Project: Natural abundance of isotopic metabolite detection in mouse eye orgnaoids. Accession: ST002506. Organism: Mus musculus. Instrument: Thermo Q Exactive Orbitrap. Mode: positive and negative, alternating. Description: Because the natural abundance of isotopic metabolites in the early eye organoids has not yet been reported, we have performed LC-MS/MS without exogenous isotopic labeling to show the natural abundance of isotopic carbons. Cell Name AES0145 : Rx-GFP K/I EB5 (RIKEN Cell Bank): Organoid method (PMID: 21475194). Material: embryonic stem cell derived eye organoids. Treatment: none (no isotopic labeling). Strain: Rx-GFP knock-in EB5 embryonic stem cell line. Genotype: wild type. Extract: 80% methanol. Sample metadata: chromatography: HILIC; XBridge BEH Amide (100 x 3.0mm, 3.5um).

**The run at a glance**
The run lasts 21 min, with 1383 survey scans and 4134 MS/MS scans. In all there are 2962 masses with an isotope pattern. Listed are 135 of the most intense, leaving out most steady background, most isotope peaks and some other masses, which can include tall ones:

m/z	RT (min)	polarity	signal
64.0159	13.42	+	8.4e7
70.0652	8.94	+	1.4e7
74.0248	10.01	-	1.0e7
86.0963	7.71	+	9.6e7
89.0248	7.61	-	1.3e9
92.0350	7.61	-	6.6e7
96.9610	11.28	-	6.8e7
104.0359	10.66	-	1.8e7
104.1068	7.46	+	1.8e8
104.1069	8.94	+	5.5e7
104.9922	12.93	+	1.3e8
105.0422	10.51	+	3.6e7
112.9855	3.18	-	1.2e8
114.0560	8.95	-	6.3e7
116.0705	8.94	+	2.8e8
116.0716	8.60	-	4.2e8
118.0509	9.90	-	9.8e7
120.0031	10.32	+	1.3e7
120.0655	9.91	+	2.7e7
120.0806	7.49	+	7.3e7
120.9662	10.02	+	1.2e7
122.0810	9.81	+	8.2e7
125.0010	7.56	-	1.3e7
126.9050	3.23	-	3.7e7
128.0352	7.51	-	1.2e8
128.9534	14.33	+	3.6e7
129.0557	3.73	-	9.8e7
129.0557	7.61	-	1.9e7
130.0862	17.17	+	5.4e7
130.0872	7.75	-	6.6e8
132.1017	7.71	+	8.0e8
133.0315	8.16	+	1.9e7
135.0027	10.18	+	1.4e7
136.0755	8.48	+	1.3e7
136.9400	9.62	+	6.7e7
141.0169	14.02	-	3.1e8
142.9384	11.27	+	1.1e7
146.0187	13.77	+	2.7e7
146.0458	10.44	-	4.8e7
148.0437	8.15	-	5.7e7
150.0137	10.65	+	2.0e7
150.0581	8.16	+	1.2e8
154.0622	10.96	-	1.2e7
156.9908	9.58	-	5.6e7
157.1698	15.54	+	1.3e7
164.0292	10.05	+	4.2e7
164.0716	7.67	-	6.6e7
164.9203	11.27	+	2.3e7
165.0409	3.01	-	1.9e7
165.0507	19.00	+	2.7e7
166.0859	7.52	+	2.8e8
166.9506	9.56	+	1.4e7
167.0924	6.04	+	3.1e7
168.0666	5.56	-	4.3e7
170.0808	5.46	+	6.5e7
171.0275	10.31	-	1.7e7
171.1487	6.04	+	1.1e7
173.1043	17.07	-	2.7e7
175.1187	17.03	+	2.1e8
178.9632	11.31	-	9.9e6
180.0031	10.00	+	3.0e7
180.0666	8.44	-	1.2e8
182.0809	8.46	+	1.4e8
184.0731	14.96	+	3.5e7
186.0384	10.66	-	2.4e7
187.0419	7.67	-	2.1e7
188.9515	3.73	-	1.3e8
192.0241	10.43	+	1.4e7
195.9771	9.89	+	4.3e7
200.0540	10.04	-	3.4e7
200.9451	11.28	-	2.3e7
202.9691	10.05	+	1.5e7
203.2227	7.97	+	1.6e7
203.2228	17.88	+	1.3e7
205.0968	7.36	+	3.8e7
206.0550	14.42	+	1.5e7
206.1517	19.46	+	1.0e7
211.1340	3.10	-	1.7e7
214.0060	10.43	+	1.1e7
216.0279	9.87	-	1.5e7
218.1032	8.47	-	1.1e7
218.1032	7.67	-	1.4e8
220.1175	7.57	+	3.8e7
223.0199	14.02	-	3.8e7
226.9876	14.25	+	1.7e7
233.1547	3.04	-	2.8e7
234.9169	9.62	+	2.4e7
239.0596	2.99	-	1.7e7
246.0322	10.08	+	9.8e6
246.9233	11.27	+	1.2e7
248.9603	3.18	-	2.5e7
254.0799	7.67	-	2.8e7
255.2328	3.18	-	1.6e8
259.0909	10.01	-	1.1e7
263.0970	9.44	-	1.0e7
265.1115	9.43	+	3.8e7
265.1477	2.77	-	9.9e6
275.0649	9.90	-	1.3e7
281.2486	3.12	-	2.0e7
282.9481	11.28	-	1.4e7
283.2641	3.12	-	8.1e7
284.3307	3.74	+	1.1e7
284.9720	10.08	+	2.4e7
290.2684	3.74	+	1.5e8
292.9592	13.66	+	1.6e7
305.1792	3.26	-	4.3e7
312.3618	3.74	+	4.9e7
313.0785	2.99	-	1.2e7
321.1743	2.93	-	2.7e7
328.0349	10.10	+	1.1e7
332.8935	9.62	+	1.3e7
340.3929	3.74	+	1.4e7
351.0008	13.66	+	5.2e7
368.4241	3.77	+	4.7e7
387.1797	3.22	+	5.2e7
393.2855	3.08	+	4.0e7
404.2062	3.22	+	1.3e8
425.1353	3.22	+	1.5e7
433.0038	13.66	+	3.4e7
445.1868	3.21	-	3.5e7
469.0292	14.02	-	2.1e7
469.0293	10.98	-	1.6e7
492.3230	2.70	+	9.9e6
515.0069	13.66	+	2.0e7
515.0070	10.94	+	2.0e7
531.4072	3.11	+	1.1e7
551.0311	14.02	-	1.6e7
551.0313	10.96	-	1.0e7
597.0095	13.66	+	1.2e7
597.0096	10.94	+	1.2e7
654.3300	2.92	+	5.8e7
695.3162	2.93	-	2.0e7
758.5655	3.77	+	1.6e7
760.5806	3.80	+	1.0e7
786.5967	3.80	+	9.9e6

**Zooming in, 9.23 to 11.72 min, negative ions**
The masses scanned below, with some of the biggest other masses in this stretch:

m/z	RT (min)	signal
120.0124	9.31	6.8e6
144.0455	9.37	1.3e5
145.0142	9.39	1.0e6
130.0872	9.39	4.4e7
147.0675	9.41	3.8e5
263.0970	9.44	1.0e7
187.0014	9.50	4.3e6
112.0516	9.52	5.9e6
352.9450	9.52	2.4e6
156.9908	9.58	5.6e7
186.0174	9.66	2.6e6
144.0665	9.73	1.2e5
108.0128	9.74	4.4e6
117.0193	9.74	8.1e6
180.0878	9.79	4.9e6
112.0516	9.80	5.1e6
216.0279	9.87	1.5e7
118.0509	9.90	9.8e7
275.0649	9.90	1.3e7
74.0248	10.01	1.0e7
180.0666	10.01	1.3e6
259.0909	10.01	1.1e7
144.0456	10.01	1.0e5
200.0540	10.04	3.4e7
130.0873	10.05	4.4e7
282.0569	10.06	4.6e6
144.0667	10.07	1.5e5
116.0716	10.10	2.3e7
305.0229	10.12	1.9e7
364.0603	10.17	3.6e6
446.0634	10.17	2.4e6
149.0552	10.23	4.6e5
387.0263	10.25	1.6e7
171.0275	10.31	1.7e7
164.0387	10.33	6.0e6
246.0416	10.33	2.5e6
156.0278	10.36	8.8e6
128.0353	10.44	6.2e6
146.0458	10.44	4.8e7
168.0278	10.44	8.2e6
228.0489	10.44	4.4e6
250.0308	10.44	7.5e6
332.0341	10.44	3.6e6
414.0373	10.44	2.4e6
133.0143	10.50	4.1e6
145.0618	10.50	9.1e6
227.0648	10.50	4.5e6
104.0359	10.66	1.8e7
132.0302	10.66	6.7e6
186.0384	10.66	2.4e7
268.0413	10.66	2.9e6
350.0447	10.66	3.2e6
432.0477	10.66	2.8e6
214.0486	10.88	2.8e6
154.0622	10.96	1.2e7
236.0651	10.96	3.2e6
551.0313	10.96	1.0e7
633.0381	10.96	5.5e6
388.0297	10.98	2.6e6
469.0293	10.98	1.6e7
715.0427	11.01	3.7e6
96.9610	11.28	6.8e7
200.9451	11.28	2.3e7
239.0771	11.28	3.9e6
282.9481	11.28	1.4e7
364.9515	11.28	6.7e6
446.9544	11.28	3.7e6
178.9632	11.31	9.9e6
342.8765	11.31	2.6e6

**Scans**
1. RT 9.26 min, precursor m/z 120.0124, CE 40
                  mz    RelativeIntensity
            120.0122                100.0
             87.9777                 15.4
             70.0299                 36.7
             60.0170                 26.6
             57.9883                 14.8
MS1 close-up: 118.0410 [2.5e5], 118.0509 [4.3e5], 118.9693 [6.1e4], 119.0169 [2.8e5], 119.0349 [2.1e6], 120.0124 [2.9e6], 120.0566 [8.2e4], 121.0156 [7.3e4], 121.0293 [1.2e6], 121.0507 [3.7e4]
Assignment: Ion C3H6NO2S-, likely [M-H]- of C3H7NO2S; structure open. (p = 0.73).
Structure candidates for C3H7NO2S [M-H]-, most likely first: Cysteine, NC(CS)C(=O)O, p=11%; other, p=89%
Peak formulas, by exact mass: 120.0122 C3H6NO2S- (precursor); 70.0299 C3H4NO- loss of H2OS

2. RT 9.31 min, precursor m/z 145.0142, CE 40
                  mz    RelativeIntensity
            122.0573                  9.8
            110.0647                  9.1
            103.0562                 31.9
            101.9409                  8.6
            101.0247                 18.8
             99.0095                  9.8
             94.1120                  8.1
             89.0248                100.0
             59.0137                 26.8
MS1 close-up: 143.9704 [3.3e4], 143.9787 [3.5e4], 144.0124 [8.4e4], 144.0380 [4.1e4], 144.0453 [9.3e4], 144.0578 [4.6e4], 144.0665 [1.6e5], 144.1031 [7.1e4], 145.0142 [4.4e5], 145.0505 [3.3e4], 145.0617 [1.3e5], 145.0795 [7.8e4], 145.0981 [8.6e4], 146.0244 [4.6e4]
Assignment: The ion is C5H5O5-. (p = 0.98).
Peak formulas, by exact mass: 101.0247 C4H5O3- loss of CO2; 99.0095 C4H3O3- loss of CH2O2; 89.0248 C3H5O3- loss of C2O2; 59.0137 C2H3O2- loss of C3H2O3

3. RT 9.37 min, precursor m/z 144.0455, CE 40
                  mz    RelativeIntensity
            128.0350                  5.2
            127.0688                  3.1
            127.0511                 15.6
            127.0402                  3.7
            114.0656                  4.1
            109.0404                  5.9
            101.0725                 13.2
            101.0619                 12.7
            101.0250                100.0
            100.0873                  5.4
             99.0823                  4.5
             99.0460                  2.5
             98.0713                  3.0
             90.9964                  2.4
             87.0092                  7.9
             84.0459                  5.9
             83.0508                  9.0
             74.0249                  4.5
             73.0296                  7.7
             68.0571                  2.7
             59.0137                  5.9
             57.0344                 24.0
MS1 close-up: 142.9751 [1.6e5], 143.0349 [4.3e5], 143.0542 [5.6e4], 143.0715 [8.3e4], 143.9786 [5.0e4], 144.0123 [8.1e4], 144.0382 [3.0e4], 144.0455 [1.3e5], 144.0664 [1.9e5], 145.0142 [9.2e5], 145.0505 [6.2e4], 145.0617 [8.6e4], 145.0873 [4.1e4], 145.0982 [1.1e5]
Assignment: Unassigned. The spectrum may be mixed.

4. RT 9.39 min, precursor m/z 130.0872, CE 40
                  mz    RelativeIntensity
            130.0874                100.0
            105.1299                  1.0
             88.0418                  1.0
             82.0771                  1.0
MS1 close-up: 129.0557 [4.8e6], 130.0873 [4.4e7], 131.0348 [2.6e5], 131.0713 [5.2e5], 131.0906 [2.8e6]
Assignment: The ion is C6H12NO2-.

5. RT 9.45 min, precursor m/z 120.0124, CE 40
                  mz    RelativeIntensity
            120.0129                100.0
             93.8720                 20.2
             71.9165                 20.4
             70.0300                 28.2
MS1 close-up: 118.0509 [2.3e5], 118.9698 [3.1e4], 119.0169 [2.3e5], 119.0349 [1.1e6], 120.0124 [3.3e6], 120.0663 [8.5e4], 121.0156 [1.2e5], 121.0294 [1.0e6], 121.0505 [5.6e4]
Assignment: The ion is C3H6NO2S-.

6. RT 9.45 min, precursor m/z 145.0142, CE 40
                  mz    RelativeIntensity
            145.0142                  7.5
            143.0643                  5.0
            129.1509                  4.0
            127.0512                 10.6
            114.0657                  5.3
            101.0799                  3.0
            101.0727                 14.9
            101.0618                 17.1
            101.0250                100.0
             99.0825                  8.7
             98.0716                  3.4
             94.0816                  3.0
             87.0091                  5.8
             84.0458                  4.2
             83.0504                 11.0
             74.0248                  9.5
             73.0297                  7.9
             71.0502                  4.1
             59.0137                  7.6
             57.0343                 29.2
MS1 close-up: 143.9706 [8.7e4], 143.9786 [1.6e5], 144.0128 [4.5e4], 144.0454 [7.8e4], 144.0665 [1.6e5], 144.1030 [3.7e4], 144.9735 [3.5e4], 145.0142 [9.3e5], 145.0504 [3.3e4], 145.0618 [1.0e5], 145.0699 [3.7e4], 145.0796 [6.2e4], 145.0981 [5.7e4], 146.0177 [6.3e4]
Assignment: The ion is C5H5O5-. (p = 1.00).
Peak formulas, by exact mass: 145.0142 C5H5O5- (precursor); 101.0250 C4H5O3- loss of CO2; 87.0091 C3H3O3- loss of C2H2O2; 73.0297 C3H5O2- loss of C2O3; 59.0137 C2H3O2- loss of C3H2O3; 57.0343 C3H5O- loss of C2O4

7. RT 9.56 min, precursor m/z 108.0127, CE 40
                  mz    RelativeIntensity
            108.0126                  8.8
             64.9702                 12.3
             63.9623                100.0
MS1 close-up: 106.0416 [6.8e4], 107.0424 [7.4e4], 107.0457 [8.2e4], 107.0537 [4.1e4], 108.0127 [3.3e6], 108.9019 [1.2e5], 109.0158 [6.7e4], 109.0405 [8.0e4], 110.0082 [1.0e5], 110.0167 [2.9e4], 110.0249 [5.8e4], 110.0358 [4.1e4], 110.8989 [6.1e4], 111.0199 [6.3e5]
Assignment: [M-H]- of C2H7NO2S, probably Hypotaurine, NCCS(=O)O. (p = 0.72).
Structure candidates for C2H7NO2S [M-H]-, most likely first: Hypotaurine, NCCS(=O)O, p=72%; [methyl(sulfino)amino]methane, CN(C)S(=O)O, p=13%; CCN[SH](=O)=O, p=3%; other, p=12%
Peak formulas, by exact mass: 108.0126 C2H6NO2S- (precursor); 64.9702 HO2S- loss of C2H5N

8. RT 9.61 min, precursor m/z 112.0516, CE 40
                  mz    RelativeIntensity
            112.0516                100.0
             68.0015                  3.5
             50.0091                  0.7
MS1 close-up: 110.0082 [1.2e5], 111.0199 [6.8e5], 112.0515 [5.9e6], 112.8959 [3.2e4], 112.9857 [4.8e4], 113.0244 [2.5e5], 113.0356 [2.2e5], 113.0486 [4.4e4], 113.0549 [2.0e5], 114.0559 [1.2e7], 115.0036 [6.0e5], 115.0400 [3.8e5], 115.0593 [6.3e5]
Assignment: Ion C4H6N3O-, likely [M-H]- of C4H7N3O; structure open. A better scan would help confirm this. (p = 0.84).
Peak formulas, by exact mass: 112.0516 C4H6N3O- (precursor); 68.0015 C2N2O-•

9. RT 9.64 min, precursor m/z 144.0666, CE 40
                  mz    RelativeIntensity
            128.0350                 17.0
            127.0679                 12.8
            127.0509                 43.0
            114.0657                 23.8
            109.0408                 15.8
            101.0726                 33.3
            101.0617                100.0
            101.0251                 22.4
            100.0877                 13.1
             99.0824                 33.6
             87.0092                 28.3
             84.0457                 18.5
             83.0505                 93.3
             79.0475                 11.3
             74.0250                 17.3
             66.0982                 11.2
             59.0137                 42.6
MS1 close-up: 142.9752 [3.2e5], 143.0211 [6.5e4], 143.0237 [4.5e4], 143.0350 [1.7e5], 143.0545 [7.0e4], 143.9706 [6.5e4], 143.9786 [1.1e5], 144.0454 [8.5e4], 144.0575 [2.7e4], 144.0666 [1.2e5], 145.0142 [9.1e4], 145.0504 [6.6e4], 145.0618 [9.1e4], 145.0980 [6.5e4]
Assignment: The ion is C6H10NO3-. (p = 0.99).
Peak formulas, by exact mass: 128.0350 C5H6NO3- loss of CH4; 101.0617 C5H9O2- loss of HNCO; 101.0251 C4H5O3- loss of C2H5N; 87.0092 C3H3O3- loss of C3H7N; 84.0457 C4H6NO- loss of C2H4O2; 83.0505 C5H7O- loss of CH3NO2; 74.0250 C2H4NO2- loss of C4H6O; 59.0137 C2H3O2- loss of C4H7NO

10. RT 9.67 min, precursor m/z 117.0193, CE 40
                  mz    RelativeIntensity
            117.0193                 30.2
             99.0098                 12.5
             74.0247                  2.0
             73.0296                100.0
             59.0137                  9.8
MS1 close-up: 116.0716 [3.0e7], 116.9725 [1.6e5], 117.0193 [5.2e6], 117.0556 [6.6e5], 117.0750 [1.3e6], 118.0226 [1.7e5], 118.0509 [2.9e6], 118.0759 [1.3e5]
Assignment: The ion is C4H5O4-. (p = 1.00).
Peak formulas, by exact mass: 117.0193 C4H5O4- (precursor); 73.0296 C3H5O2- loss of CO2; 59.0137 C2H3O2- loss of C2H2O2

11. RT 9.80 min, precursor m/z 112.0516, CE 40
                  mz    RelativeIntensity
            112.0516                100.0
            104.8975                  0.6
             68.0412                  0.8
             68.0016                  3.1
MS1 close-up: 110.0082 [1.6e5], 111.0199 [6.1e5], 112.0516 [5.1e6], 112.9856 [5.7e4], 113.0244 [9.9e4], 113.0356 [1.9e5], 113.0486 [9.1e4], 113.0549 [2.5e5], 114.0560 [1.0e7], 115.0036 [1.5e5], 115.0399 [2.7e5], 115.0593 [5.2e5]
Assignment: Ion C4H6N3O-, likely [M-H]- of C4H7N3O; structure open. (p = 0.90).
Peak formulas, by exact mass: 112.0516 C4H6N3O- (precursor); 68.0016 C2N2O-•

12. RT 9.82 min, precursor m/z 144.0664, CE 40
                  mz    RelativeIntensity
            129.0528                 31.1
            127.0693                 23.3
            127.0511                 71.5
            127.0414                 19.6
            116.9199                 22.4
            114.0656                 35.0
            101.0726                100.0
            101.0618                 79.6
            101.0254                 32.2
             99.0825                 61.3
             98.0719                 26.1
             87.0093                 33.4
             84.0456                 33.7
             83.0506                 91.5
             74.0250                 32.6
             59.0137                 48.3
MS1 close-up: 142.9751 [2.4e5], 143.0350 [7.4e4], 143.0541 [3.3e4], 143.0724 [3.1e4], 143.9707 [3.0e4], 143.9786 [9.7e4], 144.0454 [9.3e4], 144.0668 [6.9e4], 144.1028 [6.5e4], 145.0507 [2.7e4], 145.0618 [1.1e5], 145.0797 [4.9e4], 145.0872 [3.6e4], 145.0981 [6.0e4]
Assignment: The ion is C6H10NO3-. The spectrum may be mixed.

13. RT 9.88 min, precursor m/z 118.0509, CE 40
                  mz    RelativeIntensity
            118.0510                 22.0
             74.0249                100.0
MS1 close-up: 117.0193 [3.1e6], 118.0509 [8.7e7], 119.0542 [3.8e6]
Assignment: Ion C4H8NO3-, likely [M-H]- of C4H9NO3; structure open. (p = 0.98).
Structure candidates for C4H9NO3 [M-H]-, most likely first: threonine, CC(O)C(N)C(=O)O, p=34%; O-methylserine, COCC(N)C(=O)O, p=5%; other, p=61%
Peak formulas, by exact mass: 118.0510 C4H8NO3- (precursor); 74.0249 C2H4NO2- loss of C2H4O

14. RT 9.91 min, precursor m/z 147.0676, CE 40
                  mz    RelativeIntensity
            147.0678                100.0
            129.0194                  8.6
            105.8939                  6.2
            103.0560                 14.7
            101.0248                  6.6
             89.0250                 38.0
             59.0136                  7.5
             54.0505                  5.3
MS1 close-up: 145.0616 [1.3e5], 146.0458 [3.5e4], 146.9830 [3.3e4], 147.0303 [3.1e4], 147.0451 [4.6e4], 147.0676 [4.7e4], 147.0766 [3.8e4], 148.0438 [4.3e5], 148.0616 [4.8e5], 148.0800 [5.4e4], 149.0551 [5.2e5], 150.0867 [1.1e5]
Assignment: Low-mass fragments fit 101.0248 C4H5O3-, 59.0136 C2H3O2-. The spectrum may be mixed.

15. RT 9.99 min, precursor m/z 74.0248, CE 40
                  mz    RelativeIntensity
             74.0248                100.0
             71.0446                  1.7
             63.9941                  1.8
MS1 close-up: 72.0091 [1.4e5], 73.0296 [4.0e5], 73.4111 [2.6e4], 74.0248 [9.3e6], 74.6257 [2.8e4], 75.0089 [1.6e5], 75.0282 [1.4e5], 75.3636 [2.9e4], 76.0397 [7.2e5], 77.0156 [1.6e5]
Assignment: The ion is C2H4NO2-. Possibly formed in the source.

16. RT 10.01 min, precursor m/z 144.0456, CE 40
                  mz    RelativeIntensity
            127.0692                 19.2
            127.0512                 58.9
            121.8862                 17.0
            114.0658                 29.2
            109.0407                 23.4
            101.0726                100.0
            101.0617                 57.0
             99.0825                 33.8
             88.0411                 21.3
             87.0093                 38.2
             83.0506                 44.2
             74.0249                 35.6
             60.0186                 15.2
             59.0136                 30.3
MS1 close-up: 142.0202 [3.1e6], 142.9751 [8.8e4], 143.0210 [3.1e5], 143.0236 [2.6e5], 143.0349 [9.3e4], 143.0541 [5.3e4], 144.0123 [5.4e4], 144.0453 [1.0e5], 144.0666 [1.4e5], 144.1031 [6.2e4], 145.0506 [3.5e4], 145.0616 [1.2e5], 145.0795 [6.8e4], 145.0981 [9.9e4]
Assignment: Not annotated. The spectrum may be mixed.

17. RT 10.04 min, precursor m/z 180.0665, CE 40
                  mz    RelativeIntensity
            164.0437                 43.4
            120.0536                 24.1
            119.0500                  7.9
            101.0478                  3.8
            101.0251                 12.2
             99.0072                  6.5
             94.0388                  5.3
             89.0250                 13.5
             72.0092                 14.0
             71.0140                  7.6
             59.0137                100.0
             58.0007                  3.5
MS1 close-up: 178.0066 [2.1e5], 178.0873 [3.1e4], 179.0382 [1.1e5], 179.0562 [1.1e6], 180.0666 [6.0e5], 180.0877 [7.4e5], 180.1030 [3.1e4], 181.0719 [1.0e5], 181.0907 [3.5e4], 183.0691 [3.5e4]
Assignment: Ion C9H10NO3-, likely [M-H]- of C9H11NO3; structure open. (p = 0.72) The spectrum may be mixed.
Structure candidates for C9H11NO3 [M-H]-, most likely first: Tyrosine, NC(Cc1ccc(O)cc1)C(=O)O, p=20%; other, p=80%
Peak formulas, by exact mass: 119.0500 C8H7O- loss of CH3NO2; 101.0251 C4H5O3- loss of C5H5N; 89.0250 C3H5O3- loss of C6H5N; 72.0092 C2H2NO2- loss of C7H8O; 71.0140 C3H3O2- loss of C6H7NO; 59.0137 C2H3O2- loss of C7H7NO

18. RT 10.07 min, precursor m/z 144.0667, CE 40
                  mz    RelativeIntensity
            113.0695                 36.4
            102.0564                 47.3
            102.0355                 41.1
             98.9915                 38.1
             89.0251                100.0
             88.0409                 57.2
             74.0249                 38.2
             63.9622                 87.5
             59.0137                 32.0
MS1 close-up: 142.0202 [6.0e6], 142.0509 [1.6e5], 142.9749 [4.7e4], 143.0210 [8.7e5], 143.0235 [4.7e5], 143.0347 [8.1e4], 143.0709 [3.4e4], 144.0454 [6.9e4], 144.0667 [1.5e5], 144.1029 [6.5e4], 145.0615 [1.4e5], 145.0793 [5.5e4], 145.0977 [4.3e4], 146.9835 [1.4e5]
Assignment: Tentative composition C6H10NO3-. (p = 0.83).
Structure candidates for C6H11NO3 [M-H]-, most likely first: 2-acetamidobutanoic acid, CCC(NC(C)=O)C(=O)O, p=17%; 3-[hydroxy(3-oxopropyl)amino]propanal, O=CCCN(O)CCC=O, p=5%; other, p=78%
Peak formulas, by exact mass: 102.0564 C4H8NO2- loss of C2H2O; 89.0251 C3H5O3- loss of C3H5N; 88.0409 C3H6NO2- loss of C3H4O; 74.0249 C2H4NO2- loss of C4H6O; 59.0137 C2H3O2- loss of C4H7NO

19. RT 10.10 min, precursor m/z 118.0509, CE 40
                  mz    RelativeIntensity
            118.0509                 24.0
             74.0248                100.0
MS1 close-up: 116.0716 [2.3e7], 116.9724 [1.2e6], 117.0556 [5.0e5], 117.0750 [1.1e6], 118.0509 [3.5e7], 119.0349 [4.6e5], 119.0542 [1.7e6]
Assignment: Ion C4H8NO3-, likely [M-H]- of C4H9NO3; structure open. A better scan would help confirm this. (p = 0.92).
Structure candidates for C4H9NO3 [M-H]-, most likely first: threonine, CC(O)C(N)C(=O)O, p=25%; .gamma.-Amino-.beta.-hydroxybutyric acid, NCC(O)CC(=O)O, p=23%; N,3-dihydroxybutanamide, CC(O)CC(=O)NO, p=5%; 3-nitro-2-butanol, CC(O)C(C)[N+](=O)[O-], p=4%; other, p=43%
Peak formulas, by exact mass: 118.0509 C4H8NO3- (precursor); 74.0248 C2H4NO2- loss of C2H4O

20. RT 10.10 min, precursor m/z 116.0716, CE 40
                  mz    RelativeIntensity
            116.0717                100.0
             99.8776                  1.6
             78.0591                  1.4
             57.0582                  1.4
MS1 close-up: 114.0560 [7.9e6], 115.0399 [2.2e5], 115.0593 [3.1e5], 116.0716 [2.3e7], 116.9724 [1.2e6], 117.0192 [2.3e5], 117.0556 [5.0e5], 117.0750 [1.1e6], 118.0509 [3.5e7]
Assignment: The ion is C5H10NO2-.

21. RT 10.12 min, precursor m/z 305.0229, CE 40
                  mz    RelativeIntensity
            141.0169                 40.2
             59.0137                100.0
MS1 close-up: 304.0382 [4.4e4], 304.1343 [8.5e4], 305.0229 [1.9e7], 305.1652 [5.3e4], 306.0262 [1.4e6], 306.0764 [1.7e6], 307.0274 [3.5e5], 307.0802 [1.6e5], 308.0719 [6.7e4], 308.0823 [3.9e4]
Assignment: Reads as salt cluster ion (C8H12O8Na3-). (p = 0.97)

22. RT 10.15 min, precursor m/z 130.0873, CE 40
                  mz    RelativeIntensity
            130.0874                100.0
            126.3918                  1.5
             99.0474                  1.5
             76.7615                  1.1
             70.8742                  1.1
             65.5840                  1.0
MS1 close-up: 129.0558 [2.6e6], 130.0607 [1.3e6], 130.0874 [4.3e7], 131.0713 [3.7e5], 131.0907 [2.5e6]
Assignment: The ion is C6H12NO2-. A better scan would help confirm this.

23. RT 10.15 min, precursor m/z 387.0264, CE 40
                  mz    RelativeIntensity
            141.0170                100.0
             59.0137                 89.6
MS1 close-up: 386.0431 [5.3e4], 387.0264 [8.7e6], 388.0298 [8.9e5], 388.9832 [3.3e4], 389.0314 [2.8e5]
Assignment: Reads as salt cluster ion (C10H15O10Na4-). (p = 0.95)

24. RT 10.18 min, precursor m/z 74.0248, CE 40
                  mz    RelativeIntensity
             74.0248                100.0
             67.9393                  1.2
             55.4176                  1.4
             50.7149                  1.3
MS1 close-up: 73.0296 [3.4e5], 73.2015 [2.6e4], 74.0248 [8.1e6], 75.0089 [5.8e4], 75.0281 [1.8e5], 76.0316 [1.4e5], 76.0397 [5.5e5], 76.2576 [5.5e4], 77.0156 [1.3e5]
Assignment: The ion is C2H4NO2-. Possibly formed in the source.

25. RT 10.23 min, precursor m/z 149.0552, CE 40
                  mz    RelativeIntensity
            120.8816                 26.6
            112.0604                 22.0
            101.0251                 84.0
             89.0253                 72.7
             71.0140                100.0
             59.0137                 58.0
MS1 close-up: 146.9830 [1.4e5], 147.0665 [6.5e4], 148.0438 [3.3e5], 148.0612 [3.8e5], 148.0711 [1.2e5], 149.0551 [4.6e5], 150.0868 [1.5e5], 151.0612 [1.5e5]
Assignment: Low-mass fragments fit 71.0140 C3H3O2-, 59.0137 C2H3O2-.

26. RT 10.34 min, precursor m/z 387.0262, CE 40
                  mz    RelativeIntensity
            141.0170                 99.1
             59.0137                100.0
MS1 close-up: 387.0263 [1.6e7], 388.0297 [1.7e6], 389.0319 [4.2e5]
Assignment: Reads as salt cluster ion (C10H15O10Na4-). (p = 0.95)

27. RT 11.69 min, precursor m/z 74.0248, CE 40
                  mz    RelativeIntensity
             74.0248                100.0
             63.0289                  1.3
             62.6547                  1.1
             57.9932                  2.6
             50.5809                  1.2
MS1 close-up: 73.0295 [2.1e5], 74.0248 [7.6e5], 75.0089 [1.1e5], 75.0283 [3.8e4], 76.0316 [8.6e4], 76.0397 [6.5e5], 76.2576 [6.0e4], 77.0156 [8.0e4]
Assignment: The ion is C2H4NO2-. A better scan would help confirm this.

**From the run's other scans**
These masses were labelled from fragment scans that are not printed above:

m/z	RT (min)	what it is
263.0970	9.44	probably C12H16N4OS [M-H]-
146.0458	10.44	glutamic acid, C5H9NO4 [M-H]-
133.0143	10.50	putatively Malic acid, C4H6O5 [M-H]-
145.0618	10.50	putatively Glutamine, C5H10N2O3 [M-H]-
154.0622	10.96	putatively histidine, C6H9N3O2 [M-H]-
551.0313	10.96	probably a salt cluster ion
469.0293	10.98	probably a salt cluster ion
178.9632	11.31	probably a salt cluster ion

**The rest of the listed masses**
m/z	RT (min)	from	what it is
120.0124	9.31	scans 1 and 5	probably C3H7NO2S [M-H]-
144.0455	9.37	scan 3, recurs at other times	unassigned (perhaps background, or a peak's tail)
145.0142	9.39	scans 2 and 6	C5H5O5-
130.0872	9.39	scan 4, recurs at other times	probably C6H12NO2- (perhaps background, or a peak's tail)
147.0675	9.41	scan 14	unassigned
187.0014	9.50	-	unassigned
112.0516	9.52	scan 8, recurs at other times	probably C4H7N3O [M-H]- (perhaps background, or a peak's tail)
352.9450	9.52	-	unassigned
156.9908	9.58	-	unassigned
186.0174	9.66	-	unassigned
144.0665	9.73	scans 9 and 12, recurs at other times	C6H10NO3- (perhaps background, or a peak's tail)
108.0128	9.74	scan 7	likely Hypotaurine, C2H7NO2S [M-H]-
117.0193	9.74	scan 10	C4H5O4-
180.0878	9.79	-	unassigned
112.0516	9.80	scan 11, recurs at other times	probably C4H7N3O [M-H]- (perhaps background, or a peak's tail)
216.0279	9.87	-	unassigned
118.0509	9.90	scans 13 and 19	probably C4H9NO3 [M-H]-
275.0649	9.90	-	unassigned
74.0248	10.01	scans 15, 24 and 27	probably C2H4NO2-
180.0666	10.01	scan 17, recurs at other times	probably C9H11NO3 [M-H]- (the spectrum may be mixed) (perhaps background, or a peak's tail)
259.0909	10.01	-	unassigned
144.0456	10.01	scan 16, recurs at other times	unassigned (perhaps background, or a peak's tail)
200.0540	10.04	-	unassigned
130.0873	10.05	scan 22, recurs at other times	probably C6H12NO2- (perhaps background, or a peak's tail)
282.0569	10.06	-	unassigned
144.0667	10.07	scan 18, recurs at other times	tentatively C6H10NO3- (perhaps background, or a peak's tail)
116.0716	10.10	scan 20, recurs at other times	probably C5H10NO2- (perhaps background, or a peak's tail)
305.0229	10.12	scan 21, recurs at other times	probably a salt cluster ion (perhaps background, or a peak's tail)
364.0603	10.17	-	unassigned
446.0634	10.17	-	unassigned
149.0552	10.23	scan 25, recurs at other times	unassigned (perhaps background, or a peak's tail)
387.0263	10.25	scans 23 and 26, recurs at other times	probably a salt cluster ion (perhaps background, or a peak's tail)
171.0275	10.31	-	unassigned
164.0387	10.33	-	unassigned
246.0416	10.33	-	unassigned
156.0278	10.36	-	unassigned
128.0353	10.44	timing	probably [M-H-H2O]- of the molecule that gives 146.0458 (glutamic acid)
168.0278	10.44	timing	probably [M+Na-2H]- of the molecule that gives 146.0458 (glutamic acid)
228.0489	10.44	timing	probably [M-H+CH3COONa]- of the molecule that gives 146.0458 (glutamic acid)
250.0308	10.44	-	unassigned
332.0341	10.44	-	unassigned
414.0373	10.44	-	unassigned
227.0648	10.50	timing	probably [M-H+CH3COONa]- of the molecule that gives 145.0618 (putatively Glutamine)
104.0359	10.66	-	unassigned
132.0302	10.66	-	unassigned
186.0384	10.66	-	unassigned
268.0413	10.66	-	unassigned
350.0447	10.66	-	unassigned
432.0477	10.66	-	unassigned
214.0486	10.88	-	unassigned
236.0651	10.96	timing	probably [M-H+CH3COONa]- of the molecule that gives 154.0622 (putatively histidine)
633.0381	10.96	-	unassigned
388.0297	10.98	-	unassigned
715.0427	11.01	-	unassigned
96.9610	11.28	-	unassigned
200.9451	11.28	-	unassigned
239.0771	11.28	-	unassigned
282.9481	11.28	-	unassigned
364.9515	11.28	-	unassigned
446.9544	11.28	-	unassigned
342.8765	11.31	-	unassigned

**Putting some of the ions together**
- At 10.44 min, 4 masses probably come from one molecule, glutamic acid (C5H9NO4): 146.0458 [M-H]-, 168.0278 [M+Na-2H]-, 228.0489 [M-H+CH3COONa]- and 128.0353 [M-H-H2O]-.
- At 10.50 min, 2 masses probably come from one molecule, putatively Glutamine (C5H10N2O3): 145.0618 [M-H]- and 227.0648 [M-H+CH3COONa]-.
- At 10.96 min, 2 masses probably come from one molecule, putatively histidine (C6H9N3O2): 154.0622 [M-H]- and 236.0651 [M-H+CH3COONa]-.